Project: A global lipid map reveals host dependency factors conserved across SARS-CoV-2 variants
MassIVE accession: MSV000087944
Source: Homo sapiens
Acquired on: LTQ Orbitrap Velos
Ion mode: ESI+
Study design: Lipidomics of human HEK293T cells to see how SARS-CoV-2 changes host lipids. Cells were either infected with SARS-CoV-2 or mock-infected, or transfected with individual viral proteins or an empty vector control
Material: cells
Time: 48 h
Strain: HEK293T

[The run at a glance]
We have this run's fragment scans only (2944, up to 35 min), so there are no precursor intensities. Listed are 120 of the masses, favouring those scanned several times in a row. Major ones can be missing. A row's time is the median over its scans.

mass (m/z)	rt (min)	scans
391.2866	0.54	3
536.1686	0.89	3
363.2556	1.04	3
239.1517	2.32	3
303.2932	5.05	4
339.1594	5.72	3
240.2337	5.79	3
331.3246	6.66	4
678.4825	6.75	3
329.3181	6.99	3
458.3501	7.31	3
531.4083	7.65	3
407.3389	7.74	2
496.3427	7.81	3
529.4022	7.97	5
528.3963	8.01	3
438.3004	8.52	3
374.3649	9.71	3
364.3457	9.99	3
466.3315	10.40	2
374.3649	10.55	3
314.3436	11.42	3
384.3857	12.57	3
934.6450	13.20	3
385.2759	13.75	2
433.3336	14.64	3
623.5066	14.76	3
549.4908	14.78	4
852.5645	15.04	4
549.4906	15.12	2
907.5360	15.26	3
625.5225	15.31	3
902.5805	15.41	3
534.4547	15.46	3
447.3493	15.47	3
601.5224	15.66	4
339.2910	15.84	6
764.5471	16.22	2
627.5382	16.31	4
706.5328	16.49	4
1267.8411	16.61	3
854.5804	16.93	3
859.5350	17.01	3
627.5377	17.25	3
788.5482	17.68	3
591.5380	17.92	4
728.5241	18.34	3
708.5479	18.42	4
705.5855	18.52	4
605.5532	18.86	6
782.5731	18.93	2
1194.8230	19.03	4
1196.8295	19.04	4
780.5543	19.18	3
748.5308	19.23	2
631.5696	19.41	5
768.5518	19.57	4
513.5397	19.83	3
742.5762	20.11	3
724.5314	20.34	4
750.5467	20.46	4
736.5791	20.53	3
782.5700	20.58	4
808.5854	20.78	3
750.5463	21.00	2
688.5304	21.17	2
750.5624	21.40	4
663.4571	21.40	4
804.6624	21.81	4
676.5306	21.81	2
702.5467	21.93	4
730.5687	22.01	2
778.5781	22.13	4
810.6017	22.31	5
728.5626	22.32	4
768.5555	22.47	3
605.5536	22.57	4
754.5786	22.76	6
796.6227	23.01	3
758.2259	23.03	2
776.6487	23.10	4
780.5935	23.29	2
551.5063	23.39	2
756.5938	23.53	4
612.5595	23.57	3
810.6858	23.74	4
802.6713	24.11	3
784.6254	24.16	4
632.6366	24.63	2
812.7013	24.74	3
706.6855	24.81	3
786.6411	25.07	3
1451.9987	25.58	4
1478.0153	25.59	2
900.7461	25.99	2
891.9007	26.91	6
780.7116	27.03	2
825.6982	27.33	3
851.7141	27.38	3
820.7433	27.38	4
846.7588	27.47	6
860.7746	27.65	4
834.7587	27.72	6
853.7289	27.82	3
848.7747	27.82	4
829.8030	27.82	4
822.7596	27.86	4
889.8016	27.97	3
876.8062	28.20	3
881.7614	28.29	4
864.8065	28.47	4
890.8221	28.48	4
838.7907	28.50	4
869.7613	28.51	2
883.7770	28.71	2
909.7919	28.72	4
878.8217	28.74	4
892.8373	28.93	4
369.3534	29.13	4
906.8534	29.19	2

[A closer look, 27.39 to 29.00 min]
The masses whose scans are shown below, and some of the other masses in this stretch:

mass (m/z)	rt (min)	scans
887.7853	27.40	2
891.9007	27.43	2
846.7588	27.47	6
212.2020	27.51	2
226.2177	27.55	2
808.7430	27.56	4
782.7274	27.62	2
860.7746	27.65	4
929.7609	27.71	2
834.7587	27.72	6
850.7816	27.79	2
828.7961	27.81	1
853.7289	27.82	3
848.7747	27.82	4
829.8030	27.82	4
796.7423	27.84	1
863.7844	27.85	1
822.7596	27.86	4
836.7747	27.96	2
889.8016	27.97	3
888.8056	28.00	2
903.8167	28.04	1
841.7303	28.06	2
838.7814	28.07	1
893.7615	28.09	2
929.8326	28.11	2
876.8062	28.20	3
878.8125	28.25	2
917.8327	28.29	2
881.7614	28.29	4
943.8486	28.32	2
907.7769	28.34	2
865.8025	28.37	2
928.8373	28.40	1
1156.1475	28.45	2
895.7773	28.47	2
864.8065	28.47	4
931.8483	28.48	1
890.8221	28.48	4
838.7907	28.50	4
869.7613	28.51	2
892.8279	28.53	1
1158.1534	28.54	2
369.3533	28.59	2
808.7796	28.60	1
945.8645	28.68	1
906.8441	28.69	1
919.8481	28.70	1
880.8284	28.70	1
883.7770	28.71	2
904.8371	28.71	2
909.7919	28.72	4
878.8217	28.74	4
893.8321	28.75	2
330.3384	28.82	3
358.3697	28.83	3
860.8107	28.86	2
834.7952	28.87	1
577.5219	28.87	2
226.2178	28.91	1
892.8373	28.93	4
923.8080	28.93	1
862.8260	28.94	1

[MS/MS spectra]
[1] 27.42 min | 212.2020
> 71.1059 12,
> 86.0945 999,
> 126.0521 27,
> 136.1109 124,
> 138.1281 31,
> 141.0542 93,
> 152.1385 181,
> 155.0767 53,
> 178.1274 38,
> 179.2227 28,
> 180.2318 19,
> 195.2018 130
Best ion formula, uncertain: C13H26NO+. Much of the strong signal is not assigned to this ion.

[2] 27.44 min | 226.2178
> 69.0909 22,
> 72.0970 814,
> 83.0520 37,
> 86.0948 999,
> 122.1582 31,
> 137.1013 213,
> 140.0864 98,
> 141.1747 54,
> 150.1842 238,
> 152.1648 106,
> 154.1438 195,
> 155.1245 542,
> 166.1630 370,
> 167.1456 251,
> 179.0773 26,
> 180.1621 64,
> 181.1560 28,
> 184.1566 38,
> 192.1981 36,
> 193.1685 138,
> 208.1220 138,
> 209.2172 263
Best ion formula, uncertain: C14H28NO+. A better scan would help confirm this. Much of the strong signal is not assigned to this ion.

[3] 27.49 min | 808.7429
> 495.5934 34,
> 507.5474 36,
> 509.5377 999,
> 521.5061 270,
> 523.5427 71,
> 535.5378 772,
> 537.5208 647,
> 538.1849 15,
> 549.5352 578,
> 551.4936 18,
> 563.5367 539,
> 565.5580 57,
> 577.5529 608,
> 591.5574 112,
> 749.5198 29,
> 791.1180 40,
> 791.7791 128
The ion is C50H98NO6+. A better scan would help confirm this.

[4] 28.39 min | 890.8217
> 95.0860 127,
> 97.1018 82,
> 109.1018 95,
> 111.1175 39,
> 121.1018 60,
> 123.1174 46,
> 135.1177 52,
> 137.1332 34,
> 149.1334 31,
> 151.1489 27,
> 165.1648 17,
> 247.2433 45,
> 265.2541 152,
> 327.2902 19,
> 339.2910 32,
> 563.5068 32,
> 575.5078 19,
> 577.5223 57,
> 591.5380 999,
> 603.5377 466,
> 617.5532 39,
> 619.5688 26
triacylglycerol; TG 53:2; C56H104O6; [M+NH4]+.
Assigned peaks:
  603.5377 = C39H71O4+
  591.5380 = C38H71O4+
  577.5223 = C37H69O4+
  265.2541 = C18H33O+
  247.2433 = C18H31+
  135.1177 = C10H15+
  123.1174 = C9H15+
  121.1018 = C9H13+
  109.1018 = C8H13+
  97.1018 = C7H13+
  95.0860 = C7H11+

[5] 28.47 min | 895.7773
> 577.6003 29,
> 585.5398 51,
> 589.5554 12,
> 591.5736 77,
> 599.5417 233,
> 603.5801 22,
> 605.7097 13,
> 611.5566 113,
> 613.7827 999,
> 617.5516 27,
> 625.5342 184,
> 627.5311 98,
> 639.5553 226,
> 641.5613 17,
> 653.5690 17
Comes out with scan 4, and together they fit one molecule, C56H104O6, as [M+NH4]+ there and [M+Na]+ here. The ion is then C56H104NaO6+.

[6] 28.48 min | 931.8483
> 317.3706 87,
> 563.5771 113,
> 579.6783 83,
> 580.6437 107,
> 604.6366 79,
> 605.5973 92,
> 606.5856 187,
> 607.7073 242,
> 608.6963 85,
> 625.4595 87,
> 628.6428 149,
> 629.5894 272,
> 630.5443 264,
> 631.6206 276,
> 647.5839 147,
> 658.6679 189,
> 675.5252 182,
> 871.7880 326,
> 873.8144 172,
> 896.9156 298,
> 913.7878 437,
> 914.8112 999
Best ion formula, uncertain: C58H111N2O6+. Another ion of the same compound would help confirm this.

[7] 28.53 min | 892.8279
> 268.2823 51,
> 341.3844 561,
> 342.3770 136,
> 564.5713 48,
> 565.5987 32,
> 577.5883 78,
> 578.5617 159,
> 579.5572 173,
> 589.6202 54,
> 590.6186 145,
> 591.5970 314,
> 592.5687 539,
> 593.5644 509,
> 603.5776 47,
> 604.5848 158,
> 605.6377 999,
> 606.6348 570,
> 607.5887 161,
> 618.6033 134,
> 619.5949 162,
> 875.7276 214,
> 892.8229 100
Best ion formula, uncertain: C56H108NO6+. What was isolated is the M+2 isotope of that ion.

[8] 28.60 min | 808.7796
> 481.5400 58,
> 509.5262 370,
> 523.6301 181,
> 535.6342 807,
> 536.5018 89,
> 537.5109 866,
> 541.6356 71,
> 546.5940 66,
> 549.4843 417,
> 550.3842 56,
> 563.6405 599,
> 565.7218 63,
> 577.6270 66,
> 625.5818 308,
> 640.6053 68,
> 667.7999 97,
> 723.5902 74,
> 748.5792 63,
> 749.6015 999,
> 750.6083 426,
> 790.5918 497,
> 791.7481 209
Best ion formula, uncertain: C51H102NO5+.

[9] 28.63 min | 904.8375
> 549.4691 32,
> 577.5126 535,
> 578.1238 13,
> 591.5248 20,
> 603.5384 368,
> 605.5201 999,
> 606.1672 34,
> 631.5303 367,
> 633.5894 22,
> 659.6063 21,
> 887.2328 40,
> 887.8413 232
Best ion formula, uncertain: C57H110NO6+. Much of the strong signal is not assigned to this ion.

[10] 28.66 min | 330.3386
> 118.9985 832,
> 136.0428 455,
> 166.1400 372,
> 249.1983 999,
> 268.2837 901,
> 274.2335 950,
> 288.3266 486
Best ion formula, uncertain: C20H44NO2+. Much of the strong signal is not assigned to this ion.

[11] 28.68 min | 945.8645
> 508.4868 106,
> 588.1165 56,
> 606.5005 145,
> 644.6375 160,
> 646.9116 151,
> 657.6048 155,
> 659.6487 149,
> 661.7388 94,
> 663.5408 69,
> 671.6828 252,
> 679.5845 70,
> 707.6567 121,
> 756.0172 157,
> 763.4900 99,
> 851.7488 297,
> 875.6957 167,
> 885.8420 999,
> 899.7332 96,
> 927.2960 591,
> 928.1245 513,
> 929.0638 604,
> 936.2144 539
Best ion formula, uncertain: C59H113N2O6+. Another ion of the same compound would help confirm this.

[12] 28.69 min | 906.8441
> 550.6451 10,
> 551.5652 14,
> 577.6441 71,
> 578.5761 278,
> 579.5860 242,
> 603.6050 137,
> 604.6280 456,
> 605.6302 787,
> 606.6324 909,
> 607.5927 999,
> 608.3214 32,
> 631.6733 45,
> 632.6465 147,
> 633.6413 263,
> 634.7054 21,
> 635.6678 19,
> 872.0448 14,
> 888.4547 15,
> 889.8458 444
The ion is C57H110NO6+. What was isolated is the M+2 isotope of that ion.

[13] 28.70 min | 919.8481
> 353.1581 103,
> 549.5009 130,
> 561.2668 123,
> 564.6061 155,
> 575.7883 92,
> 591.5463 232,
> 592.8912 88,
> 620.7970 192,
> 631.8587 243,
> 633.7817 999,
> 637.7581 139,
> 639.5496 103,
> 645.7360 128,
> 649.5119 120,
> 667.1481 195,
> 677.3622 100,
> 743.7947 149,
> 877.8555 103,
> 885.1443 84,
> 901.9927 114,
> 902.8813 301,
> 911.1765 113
Best ion formula, uncertain: C57H111N2O6+. Another ion of the same compound would help confirm this.

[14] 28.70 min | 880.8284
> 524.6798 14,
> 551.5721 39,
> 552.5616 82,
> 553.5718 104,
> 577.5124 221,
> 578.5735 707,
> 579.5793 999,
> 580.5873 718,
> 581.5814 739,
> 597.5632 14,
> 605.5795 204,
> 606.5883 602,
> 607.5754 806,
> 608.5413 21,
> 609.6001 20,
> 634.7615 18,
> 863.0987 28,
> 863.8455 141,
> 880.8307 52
Best ion formula, uncertain: C55H108NO6+. What was isolated is the M+2 isotope of that ion.

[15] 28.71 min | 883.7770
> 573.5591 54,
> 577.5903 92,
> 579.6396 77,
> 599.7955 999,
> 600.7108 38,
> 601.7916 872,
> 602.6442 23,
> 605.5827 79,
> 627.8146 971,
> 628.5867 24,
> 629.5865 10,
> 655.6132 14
The ion is C55H104NaO6+. A better scan would help confirm this. Much of the strong signal is not assigned to this ion.

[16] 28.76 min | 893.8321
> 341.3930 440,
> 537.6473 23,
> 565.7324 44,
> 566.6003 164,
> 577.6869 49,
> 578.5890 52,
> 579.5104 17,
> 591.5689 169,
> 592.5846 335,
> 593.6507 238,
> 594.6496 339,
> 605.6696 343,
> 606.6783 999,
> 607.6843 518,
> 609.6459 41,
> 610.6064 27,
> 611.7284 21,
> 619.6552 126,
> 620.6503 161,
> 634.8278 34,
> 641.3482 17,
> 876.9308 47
Best ion formula, uncertain: C55H109N2O6+. Another ion of the same compound would help confirm this.

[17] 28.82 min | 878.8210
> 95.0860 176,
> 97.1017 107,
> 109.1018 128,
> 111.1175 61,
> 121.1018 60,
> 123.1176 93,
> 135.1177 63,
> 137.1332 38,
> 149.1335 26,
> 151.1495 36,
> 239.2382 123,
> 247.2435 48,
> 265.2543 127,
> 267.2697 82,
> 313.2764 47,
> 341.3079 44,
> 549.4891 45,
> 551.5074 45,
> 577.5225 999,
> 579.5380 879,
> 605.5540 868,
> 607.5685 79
Lipid: TG 52:1 (C55H104O6, [M+NH4]+).
Assigned peaks:
  607.5685 = C39H75O4+
  605.5540 = C39H73O4+
  579.5380 = C37H71O4+
  577.5225 = C37H69O4+
  551.5074 = C35H67O4+
  549.4891 = C35H65O4+
  341.3079 = C21H41O3+
  313.2764 = C19H37O3+
  267.2697 = C18H35O+
  265.2543 = C18H33O+
  247.2435 = C18H31+
  239.2382 = C16H31O+
  135.1177 = C10H15+
  123.1176 = C9H15+
  121.1018 = C9H13+
  111.1175 = C8H15+
  109.1018 = C8H13+
  97.1017 = C7H13+
  95.0860 = C7H11+

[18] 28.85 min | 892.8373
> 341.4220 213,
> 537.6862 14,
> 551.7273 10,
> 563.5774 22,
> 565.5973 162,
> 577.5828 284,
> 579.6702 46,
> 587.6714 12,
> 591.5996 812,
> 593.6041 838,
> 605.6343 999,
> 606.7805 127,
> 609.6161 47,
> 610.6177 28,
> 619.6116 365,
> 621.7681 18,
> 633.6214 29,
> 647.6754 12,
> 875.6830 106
Best ion formula, uncertain: C56H110NO6+. A better scan would help confirm this.

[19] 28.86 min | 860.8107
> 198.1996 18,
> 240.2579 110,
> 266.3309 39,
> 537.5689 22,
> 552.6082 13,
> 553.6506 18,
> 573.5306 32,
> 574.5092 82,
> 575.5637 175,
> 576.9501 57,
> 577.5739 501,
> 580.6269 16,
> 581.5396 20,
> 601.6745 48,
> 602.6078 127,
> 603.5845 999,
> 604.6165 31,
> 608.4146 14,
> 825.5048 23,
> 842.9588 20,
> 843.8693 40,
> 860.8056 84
Best ion formula, uncertain: C55H106NO5+. A better scan would help confirm this.

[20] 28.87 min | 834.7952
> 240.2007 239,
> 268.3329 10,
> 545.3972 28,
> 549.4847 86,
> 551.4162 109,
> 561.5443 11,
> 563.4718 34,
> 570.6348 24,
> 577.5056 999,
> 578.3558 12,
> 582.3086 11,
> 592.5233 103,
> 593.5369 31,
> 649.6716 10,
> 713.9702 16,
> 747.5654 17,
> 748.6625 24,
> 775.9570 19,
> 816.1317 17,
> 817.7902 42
Best ion formula, uncertain: C53H104NO5+.

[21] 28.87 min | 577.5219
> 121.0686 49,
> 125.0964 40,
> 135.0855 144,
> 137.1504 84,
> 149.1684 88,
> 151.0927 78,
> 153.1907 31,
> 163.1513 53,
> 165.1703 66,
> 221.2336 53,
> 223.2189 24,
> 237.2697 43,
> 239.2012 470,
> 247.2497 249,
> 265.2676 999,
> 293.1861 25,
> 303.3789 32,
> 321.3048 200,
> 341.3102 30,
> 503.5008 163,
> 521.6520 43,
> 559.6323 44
The ion is C37H69O4+. A better scan would help confirm this. Much of the strong signal is not assigned to this ion.

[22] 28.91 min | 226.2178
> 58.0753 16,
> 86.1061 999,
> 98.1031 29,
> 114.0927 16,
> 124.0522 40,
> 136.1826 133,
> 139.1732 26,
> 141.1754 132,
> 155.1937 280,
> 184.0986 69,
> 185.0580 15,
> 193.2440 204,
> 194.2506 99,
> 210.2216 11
Best ion formula, uncertain: C14H28NO+. A better scan would help confirm this. Much of the strong signal is not assigned to this ion.

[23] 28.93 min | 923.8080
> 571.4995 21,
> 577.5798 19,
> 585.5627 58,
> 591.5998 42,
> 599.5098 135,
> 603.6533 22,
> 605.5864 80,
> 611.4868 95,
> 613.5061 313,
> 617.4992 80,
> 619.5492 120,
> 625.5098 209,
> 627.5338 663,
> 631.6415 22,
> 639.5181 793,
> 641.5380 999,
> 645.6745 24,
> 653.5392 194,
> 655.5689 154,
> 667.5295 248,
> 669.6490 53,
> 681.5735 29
Best ion formula, uncertain: C58H108NaO6+. Another ion of the same compound would help confirm this.

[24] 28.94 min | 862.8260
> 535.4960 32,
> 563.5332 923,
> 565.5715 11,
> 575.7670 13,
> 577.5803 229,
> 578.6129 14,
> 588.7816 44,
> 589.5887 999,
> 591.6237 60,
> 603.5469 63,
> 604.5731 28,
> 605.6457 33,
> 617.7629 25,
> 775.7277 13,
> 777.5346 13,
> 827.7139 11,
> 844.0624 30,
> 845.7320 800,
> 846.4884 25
Best ion formula, uncertain: C55H108NO5+. Much of the strong signal is not assigned to this ion.

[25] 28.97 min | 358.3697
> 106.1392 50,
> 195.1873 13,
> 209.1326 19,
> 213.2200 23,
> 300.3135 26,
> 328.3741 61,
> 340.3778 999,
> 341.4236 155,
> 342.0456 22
Best ion formula, uncertain: C22H48NO2+. Much of the strong signal is not assigned to this ion.

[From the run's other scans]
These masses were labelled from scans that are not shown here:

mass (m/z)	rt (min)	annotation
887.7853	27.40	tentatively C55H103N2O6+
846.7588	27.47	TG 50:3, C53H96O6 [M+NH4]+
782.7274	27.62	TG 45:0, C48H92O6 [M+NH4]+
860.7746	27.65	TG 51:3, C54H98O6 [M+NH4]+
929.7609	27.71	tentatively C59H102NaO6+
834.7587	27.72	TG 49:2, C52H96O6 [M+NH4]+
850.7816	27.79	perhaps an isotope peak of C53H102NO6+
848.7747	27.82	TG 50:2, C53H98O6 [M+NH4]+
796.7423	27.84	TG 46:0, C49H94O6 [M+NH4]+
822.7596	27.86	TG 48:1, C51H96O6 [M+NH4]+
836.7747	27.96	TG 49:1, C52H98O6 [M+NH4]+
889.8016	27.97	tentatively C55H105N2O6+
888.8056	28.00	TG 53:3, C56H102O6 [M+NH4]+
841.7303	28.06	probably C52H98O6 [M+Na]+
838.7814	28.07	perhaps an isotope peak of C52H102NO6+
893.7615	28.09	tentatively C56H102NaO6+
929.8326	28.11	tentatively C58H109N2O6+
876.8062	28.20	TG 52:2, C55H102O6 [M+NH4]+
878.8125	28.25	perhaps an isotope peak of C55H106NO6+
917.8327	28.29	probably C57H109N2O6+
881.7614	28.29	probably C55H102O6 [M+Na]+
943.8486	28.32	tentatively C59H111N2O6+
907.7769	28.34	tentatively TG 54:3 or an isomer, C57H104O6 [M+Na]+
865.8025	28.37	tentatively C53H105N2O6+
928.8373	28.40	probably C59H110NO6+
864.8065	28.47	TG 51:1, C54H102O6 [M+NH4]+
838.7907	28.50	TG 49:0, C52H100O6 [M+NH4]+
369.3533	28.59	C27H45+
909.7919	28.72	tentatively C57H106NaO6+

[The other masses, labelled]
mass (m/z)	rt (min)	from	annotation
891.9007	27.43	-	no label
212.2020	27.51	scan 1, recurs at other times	tentatively C13H26NO+ (the spectrum may be mixed) (perhaps background, or a peak's tail)
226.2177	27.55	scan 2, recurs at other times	tentatively C14H28NO+ (the spectrum may be mixed) (perhaps background, or a peak's tail)
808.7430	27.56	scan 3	probably C50H98NO6+
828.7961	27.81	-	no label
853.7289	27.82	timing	probably [M+Na]+ of the molecule that gives 848.7747 (TG 50:2)
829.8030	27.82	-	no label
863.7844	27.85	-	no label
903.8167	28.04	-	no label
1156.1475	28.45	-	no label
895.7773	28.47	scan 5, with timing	probably [M+Na]+ of the molecule that gives 890.8221 (TG 53:2)
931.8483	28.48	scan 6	tentatively C58H111N2O6+
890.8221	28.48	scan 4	TG 53:2, C56H104O6 [M+NH4]+
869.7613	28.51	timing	probably [M+Na]+ of the molecule that gives 864.8065 (TG 51:1)
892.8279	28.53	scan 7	perhaps an isotope peak of C56H108NO6+
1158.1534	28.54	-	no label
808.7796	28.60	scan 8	tentatively C51H102NO5+
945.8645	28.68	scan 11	tentatively C59H113N2O6+
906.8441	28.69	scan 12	perhaps an isotope peak of C57H110NO6+
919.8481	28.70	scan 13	tentatively C57H111N2O6+
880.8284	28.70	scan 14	perhaps an isotope peak of C55H108NO6+
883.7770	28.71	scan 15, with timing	probably [M+Na]+ of the molecule that gives 878.8217 (TG 52:1)
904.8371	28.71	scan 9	tentatively C57H110NO6+ (the spectrum may be mixed)
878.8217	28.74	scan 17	TG 52:1, C55H104O6 [M+NH4]+
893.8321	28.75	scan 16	tentatively C55H109N2O6+
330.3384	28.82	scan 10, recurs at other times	tentatively C20H44NO2+ (the spectrum may be mixed) (perhaps background, or a peak's tail)
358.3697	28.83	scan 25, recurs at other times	tentatively C22H48NO2+ (the spectrum may be mixed) (perhaps background, or a peak's tail)
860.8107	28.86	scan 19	tentatively C55H106NO5+
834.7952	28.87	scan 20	tentatively C53H104NO5+
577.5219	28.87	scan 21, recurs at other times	probably C37H69O4+ (the spectrum may be mixed) (perhaps background, or a peak's tail)
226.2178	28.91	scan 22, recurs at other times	tentatively C14H28NO+ (the spectrum may be mixed) (perhaps background, or a peak's tail)
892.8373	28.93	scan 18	tentatively C56H110NO6+
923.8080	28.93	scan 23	tentatively C58H108NaO6+
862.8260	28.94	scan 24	tentatively C55H108NO5+ (the spectrum may be mixed)

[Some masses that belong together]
- At 27.82 min, 2 masses probably come from one molecule, TG 50:2 (C53H98O6): 848.7747 [M+NH4]+ and 853.7289 [M+Na]+.
- At 28.47 min, 2 masses probably come from one molecule, TG 51:1 (C54H102O6): 864.8065 [M+NH4]+ and 869.7613 [M+Na]+.
- At 28.48 min, 2 masses probably come from one molecule, TG 53:2 (C56H104O6): 890.8221 [M+NH4]+ and 895.7773 [M+Na]+.
- At 28.74 min, 2 masses probably come from one molecule, TG 52:1 (C55H104O6): 878.8217 [M+NH4]+ and 883.7770 [M+Na]+.